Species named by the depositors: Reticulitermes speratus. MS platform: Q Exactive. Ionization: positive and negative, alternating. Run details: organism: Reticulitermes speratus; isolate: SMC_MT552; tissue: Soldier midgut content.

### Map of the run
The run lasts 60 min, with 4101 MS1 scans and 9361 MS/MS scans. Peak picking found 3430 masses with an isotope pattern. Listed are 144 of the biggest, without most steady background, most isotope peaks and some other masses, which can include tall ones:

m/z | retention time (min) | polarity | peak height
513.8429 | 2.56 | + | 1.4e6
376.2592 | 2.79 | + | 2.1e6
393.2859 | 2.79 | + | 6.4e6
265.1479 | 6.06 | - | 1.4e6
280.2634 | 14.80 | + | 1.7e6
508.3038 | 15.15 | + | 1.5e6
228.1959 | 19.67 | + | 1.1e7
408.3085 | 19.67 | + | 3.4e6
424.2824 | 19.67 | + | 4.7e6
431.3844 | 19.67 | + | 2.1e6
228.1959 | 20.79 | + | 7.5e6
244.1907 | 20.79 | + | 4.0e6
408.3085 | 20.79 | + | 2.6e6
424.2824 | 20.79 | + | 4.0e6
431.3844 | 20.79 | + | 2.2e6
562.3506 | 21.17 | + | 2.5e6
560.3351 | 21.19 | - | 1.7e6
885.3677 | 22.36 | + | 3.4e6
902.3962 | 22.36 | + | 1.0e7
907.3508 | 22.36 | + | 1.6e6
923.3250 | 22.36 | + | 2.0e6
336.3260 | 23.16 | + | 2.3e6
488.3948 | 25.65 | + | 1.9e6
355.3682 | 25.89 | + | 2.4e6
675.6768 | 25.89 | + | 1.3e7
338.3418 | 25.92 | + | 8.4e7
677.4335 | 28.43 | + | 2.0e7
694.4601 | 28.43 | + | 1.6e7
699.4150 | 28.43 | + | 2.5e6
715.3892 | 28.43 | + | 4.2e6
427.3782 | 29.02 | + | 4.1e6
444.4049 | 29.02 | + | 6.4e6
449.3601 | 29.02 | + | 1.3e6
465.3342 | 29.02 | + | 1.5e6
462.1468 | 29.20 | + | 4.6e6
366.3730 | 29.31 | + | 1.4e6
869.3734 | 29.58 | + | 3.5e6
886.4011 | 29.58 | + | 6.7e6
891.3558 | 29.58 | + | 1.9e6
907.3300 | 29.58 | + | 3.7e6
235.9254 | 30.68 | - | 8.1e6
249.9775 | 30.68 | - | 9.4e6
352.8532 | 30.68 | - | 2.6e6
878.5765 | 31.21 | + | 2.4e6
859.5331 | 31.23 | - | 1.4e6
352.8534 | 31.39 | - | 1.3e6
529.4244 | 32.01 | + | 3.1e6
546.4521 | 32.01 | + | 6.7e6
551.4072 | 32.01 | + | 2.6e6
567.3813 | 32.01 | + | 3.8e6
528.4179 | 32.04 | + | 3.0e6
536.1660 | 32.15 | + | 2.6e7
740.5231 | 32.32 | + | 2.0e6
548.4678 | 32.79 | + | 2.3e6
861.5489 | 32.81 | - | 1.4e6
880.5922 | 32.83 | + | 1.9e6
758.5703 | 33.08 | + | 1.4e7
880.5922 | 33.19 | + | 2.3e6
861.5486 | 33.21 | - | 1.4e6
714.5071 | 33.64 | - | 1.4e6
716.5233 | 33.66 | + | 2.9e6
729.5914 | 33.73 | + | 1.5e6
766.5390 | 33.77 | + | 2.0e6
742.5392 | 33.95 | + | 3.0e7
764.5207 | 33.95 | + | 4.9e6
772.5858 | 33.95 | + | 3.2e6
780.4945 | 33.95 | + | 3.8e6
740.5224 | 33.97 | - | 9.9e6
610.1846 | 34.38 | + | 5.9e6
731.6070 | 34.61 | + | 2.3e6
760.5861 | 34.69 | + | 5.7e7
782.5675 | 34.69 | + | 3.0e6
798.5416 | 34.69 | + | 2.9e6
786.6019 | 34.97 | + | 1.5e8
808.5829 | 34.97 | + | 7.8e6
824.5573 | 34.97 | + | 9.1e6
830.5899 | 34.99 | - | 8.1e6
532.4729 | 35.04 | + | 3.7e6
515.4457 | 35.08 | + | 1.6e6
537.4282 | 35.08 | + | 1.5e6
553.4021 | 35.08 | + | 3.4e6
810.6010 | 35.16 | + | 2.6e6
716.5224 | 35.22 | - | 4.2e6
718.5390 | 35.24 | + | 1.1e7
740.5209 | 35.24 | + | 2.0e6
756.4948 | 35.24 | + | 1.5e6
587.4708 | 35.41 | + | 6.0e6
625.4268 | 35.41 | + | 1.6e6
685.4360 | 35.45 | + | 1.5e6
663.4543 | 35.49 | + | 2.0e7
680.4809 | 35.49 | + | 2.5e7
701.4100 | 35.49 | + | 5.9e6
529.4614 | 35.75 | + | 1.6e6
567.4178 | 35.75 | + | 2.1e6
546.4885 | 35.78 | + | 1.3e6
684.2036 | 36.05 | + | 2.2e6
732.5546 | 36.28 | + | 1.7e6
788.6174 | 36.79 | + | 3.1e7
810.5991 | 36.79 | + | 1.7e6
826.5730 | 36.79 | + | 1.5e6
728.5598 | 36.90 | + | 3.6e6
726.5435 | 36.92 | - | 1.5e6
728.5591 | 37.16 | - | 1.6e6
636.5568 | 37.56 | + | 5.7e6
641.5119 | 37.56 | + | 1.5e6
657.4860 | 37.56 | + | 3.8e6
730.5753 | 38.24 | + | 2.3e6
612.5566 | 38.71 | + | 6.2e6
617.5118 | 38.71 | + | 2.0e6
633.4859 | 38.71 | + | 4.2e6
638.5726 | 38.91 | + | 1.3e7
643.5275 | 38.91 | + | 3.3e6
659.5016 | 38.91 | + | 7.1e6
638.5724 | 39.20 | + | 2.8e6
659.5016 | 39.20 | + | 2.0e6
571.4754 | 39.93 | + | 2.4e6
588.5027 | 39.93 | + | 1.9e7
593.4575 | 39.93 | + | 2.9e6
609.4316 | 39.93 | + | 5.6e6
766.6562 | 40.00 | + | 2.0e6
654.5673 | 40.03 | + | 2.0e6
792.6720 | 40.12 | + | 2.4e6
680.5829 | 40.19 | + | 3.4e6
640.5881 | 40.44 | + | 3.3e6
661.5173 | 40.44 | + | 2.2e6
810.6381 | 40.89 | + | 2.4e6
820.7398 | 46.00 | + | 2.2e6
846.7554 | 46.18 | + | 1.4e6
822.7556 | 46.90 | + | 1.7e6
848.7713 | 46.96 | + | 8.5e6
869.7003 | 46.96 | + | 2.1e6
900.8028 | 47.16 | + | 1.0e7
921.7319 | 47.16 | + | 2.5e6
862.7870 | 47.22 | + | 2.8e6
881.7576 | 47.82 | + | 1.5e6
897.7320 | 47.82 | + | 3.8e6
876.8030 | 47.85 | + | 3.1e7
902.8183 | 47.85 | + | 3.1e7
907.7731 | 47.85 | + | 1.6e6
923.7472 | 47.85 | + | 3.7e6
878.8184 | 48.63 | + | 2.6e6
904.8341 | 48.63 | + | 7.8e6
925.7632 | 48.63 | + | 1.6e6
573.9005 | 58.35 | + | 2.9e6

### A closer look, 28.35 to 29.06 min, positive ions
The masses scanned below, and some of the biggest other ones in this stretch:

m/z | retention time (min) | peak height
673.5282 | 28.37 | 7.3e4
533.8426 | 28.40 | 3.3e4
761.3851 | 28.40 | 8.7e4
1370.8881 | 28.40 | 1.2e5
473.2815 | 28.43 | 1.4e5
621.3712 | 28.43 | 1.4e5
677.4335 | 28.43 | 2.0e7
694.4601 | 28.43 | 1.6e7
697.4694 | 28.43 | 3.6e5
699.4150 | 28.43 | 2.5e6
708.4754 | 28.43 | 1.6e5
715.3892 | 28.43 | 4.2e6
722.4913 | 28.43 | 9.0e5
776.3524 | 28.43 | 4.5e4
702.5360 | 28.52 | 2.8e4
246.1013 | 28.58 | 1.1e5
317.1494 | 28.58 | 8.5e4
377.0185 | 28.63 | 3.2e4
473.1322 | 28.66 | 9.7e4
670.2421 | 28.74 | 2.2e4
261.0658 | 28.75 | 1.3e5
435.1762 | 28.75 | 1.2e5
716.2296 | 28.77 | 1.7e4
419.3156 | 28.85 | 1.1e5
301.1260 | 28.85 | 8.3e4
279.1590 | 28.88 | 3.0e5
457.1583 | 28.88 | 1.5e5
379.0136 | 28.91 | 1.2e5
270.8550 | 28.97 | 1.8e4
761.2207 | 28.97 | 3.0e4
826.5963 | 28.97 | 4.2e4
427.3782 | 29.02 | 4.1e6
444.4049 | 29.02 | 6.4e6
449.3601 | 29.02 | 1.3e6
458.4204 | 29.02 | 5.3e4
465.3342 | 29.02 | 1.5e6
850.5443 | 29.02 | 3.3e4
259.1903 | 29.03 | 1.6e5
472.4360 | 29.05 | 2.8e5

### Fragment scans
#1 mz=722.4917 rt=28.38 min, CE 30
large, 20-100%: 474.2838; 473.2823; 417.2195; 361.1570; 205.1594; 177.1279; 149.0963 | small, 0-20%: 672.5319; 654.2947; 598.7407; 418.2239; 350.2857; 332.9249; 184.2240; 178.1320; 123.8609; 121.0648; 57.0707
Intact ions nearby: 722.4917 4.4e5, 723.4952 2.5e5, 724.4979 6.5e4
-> Not annotated.

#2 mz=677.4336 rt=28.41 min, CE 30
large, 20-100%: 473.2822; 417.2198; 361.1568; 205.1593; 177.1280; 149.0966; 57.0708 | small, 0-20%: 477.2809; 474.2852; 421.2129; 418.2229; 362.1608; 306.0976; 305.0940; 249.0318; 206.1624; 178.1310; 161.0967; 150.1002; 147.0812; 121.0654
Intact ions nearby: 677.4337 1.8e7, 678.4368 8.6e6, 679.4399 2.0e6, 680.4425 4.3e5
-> Likely formula C42H61O5P ([M+H]+, ion C42H62O5P+). Confidence 0.80.
Chance of each structure for C42H61O5P [M+H]+: 18% Cc1cc(CCCOP2(=O)Oc3c(cc(C(C)(C)C)cc3C(C)(C)C)-c3cc(C(C)(C)C)cc(C(C)(C)C)c3O2)cc(C(C)(C)C)c1O; 82% something else
Fragment ions: 57.0708 C4H9+; 121.0654 C8H9O+; 149.0966 C10H13O+; 177.1280 C12H17O+; 205.1593 C14H21O+; 305.0940 C16H18O4P+; 361.1568 C20H26O4P+; 417.2198 C24H34O4P+; 473.2822 C28H42O4P+

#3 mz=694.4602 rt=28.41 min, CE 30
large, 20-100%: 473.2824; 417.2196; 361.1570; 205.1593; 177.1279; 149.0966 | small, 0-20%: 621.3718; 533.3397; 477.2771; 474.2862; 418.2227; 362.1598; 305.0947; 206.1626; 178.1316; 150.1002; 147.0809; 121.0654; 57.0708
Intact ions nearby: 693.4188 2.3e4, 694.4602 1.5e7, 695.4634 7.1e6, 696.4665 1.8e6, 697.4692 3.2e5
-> Appears at about the same time as scan 2, and together they fit one molecule, C42H61O5P, as [M+H]+ there and [M+NH4]+ here. The ion is then C42H65NO5P+.
Fragment ions: 57.0708 C4H9+; 121.0654 C8H9O+; 147.0809 C10H11O+; 149.0966 C10H13O+; 177.1279 C12H17O+; 205.1593 C14H21O+; 305.0947 C16H18O4P+; 361.1570 C20H26O4P+; 417.2196 C24H34O4P+; 473.2824 C28H42O4P+; 621.3718 C38H54O5P+ (loss of C4H11N)

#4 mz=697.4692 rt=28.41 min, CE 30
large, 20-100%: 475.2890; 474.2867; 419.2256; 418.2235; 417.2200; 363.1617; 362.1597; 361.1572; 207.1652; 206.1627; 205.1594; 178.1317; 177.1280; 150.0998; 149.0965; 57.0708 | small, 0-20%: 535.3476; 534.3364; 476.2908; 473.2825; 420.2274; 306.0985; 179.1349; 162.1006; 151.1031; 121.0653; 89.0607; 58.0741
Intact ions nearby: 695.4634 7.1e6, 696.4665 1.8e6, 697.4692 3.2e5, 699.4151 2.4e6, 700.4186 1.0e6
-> Not annotated.

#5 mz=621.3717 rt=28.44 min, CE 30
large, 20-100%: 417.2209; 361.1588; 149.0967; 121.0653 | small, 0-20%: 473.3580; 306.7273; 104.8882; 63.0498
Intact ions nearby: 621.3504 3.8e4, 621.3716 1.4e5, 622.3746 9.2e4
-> Not annotated.

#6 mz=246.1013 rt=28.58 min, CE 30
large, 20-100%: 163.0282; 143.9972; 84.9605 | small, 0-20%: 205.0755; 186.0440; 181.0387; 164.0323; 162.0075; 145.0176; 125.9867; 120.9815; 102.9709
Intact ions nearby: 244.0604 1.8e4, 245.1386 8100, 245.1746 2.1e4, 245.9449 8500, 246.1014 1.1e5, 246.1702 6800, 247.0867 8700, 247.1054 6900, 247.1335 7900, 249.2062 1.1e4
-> Reads as calcium adduct ion (CaC9H20NO4+). Confidence 0.85.

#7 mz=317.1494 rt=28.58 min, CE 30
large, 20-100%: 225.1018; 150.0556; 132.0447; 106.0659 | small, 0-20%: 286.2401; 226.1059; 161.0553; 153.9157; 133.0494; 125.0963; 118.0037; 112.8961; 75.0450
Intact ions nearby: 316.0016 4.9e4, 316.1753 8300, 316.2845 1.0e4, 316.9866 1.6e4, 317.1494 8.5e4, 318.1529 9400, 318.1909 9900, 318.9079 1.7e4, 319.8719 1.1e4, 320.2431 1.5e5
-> Likely formula C17H20N2O4 ([M+H]+, ion C17H21N2O4+). Confidence 0.71.
Chance of each structure for C17H20N2O4 [M+H]+: 18% Nc1ccc(Cc2ccc(NC(=O)OCC(O)CO)cc2)cc1 (in silico); 82% something else
Fragment ions: 75.0450 C3H7O2+; 106.0659 C7H8N+; 125.0963 C8H13O+; 132.0447 C8H6NO+; 150.0556 C8H8NO2+; 161.0553 C5H9N2O4+

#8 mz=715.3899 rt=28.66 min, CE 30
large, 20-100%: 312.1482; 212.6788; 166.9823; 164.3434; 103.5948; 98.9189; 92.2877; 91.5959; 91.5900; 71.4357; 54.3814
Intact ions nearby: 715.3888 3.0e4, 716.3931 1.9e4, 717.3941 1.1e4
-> This mass peaks at the same time as that of scan 2, and together they fit one molecule, C42H61O5P, as [M+H]+ there and [M+K]+ here. So this ion is probably C42H61KO5P+.

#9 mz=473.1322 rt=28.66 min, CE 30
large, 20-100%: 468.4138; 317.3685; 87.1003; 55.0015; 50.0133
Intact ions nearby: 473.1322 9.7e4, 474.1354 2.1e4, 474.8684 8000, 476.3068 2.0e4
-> Composition C21H26KN2O8+; not identified further. Another ion of the same compound would help confirm this. Much of the strong signal is not assigned to this ion.

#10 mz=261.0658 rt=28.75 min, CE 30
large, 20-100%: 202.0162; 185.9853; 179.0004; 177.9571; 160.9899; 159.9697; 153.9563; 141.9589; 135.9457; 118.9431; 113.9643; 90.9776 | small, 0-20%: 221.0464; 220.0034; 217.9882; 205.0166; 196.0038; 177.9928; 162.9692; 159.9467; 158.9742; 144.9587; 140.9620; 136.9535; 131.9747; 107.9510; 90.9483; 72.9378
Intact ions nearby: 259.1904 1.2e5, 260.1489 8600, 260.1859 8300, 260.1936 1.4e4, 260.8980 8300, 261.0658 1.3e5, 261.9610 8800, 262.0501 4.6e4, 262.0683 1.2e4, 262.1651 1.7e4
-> Reads as iron adduct ion (FeC9H19NO4+). Confidence 0.83.

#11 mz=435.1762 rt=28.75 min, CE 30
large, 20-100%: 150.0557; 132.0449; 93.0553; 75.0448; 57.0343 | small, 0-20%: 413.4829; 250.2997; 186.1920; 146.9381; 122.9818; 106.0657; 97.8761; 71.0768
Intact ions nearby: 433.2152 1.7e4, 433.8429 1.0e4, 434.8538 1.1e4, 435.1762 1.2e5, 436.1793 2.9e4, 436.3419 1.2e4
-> Tentative composition C21H27N2O8+. Confidence 0.63.
Chance of each structure for C21H26N2O8 [M+H]+: 18% O=C(Nc1ccc(Cc2ccc(NC(=O)OCC(O)CO)cc2)cc1)OCC(O)CO (in silico); 82% something else
Fragment ions: 57.0343 C3H5O+; 75.0448 C3H7O2+; 93.0553 C3H9O3+; 106.0657 C7H8N+; 132.0449 C8H6NO+; 150.0557 C8H8NO2+

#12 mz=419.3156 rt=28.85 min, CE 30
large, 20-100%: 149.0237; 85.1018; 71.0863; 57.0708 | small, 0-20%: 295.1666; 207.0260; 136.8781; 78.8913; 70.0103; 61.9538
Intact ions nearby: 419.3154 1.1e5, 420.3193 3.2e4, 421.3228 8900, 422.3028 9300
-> Likely formula C26H42O4 ([M+H]+, ion C26H43O4+). Confidence 0.96. Class: Benzene and substituted derivatives.
Fragment ions: 57.0708 C4H9+; 71.0863 C5H11+; 85.1018 C6H13+; 149.0237 C8H5O3+

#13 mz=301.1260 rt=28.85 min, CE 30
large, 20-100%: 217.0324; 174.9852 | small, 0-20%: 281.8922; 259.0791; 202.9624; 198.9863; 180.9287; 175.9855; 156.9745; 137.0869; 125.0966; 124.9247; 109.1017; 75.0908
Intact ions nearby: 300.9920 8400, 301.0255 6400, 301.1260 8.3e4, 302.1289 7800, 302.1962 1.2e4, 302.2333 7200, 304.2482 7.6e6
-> Tentative formulas, best first: C12H22NaO7+ 0.49; C18H21O2S+ 0.28.

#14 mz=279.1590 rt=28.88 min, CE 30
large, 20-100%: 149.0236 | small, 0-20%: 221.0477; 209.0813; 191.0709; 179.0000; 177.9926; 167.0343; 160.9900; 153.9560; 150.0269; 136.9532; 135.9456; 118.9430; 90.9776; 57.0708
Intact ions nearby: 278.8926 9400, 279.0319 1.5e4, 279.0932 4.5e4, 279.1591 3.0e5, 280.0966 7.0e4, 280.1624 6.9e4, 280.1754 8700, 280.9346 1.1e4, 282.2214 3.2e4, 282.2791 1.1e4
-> Likely formula C16H22O4 ([M+H]+, ion C16H23O4+). Confidence 0.93. Class: Benzene and substituted derivatives. A better scan would help confirm this.
Fragment ions: 57.0708 C4H9+; 149.0236 C8H5O3+; 191.0709 C11H11O3+ (loss of C5H12O); 209.0813 C11H13O4+ (loss of C5H10)

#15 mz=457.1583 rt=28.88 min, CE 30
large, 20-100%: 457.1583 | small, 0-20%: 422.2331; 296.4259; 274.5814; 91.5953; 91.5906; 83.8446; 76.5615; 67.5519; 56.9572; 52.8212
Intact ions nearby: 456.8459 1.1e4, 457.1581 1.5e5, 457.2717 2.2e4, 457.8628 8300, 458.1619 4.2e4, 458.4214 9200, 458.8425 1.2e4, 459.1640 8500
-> Composition C21H26N2NaO8+; not identified further. Another ion of the same compound would help confirm this.

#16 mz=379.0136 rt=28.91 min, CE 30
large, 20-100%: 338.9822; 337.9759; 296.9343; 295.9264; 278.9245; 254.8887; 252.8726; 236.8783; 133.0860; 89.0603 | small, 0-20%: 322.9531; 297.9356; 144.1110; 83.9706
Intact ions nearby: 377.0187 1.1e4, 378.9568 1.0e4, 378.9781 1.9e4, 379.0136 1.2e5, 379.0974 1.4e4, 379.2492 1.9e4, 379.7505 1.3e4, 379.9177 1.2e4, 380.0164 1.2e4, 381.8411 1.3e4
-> Likely inorganic or metal-containing ion. Confidence 0.80.

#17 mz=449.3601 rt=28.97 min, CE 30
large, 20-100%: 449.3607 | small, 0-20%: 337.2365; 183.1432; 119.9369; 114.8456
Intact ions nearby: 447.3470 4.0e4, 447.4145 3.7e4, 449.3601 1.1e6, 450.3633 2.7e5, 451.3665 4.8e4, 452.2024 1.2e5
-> Tentative composition C26H50NaO4+. Confidence 0.51.
Chance of each structure for C26H50O4 [M+Na]+: 31% Dioctyl sebacate, CCCCCCCCOC(=O)CCCCCCCCC(=O)OCCCCCCCC; 69% something else
Fragment ions: 337.2365 C18H34NaO4+; 449.3607 precursor

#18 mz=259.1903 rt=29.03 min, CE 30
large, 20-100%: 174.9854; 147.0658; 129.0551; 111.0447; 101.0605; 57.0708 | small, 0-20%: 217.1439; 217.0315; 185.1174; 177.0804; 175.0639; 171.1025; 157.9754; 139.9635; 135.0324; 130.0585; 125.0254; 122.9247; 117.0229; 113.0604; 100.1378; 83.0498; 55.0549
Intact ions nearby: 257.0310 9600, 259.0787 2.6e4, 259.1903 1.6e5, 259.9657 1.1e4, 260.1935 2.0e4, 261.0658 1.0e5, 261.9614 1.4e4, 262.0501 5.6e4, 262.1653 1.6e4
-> Tentative: dibutyladipate (C14H26O4, [M+H]+), CCCCOC(=O)CCCCC(=O)OCCCC, or a close isomer.
Fragment ions: 55.0549 C4H7+; 57.0708 C4H9+; 83.0498 C5H7O+; 101.0605 C5H9O2+; 111.0447 C6H7O2+; 129.0551 C6H9O3+; 147.0658 C6H11O4+; 185.1174 C10H17O3+ (loss of C4H10O)

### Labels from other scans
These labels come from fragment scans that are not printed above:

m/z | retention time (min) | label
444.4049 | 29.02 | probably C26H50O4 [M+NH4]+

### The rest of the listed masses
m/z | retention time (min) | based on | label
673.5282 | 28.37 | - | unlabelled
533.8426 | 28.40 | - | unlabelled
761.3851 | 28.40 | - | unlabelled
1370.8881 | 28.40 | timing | probably [2M+NH4]+ of the molecule that gives 677.4335 (C42H61O5P)
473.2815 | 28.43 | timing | probably an in-source fragment of the molecule that gives 677.4335 (C42H61O5P)
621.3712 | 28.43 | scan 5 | unlabelled
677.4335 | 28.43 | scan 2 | probably C42H61O5P [M+H]+
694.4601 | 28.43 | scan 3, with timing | probably [M+NH4]+ of the molecule that gives 677.4335 (C42H61O5P)
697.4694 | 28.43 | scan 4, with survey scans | probably an isotope peak of 694.4601
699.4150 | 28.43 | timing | probably [M+Na]+ of the molecule that gives 677.4335 (C42H61O5P)
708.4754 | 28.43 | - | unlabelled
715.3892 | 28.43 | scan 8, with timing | probably [M+K]+ of the molecule that gives 677.4335 (C42H61O5P)
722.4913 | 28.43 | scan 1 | unlabelled
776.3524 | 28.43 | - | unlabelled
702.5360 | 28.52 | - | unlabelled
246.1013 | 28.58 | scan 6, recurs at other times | probably a calcium adduct ion (perhaps background, or a peak's tail)
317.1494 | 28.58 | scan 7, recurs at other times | probably C17H20N2O4 [M+H]+ (perhaps background, or a peak's tail)
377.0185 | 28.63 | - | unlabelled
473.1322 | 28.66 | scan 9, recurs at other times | probably C21H26KN2O8+ (the spectrum may be mixed) (perhaps background, or a peak's tail)
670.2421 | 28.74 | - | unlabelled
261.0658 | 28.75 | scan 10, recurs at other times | probably an iron adduct ion (perhaps background, or a peak's tail)
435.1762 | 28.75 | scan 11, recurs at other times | tentatively C21H27N2O8+ (perhaps background, or a peak's tail)
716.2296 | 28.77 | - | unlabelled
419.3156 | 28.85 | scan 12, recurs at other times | probably C26H42O4 [M+H]+ (perhaps background, or a peak's tail)
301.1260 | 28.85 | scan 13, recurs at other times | unlabelled (perhaps background, or a peak's tail)
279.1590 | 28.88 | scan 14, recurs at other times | probably C16H22O4 [M+H]+ (perhaps background, or a peak's tail)
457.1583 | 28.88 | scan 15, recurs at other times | probably C21H26N2NaO8+ (perhaps background, or a peak's tail)
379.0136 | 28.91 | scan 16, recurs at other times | probably an inorganic or metal-containing ion (perhaps background, or a peak's tail)
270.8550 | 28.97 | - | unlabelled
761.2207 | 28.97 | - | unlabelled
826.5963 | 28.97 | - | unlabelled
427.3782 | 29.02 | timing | probably [M+H]+ of the molecule that gives 444.4049 (C26H50O4)
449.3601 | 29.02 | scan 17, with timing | probably [M+Na]+ of the molecule that gives 444.4049 (C26H50O4)
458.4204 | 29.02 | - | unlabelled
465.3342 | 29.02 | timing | probably [M+K]+ of the molecule that gives 444.4049 (C26H50O4)
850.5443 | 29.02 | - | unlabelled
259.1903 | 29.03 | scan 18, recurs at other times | tentatively dibutyladipate or an isomer, C14H26O4 [M+H]+, usually a lab contaminant (perhaps background, or a peak's tail)
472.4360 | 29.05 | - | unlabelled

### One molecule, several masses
- At 28.43 min, 6 masses probably come from one molecule, C42H61O5P: 677.4335 [M+H]+, 699.4150 [M+Na]+, 694.4601 [M+NH4]+, 715.3892 [M+K]+, 1370.8881 [2M+NH4]+ and 473.2815 fragment.
- At 29.02 min, 4 masses probably come from one molecule, C26H50O4: 444.4049 [M+NH4]+, 427.3782 [M+H]+, 449.3601 [M+Na]+ and 465.3342 [M+K]+.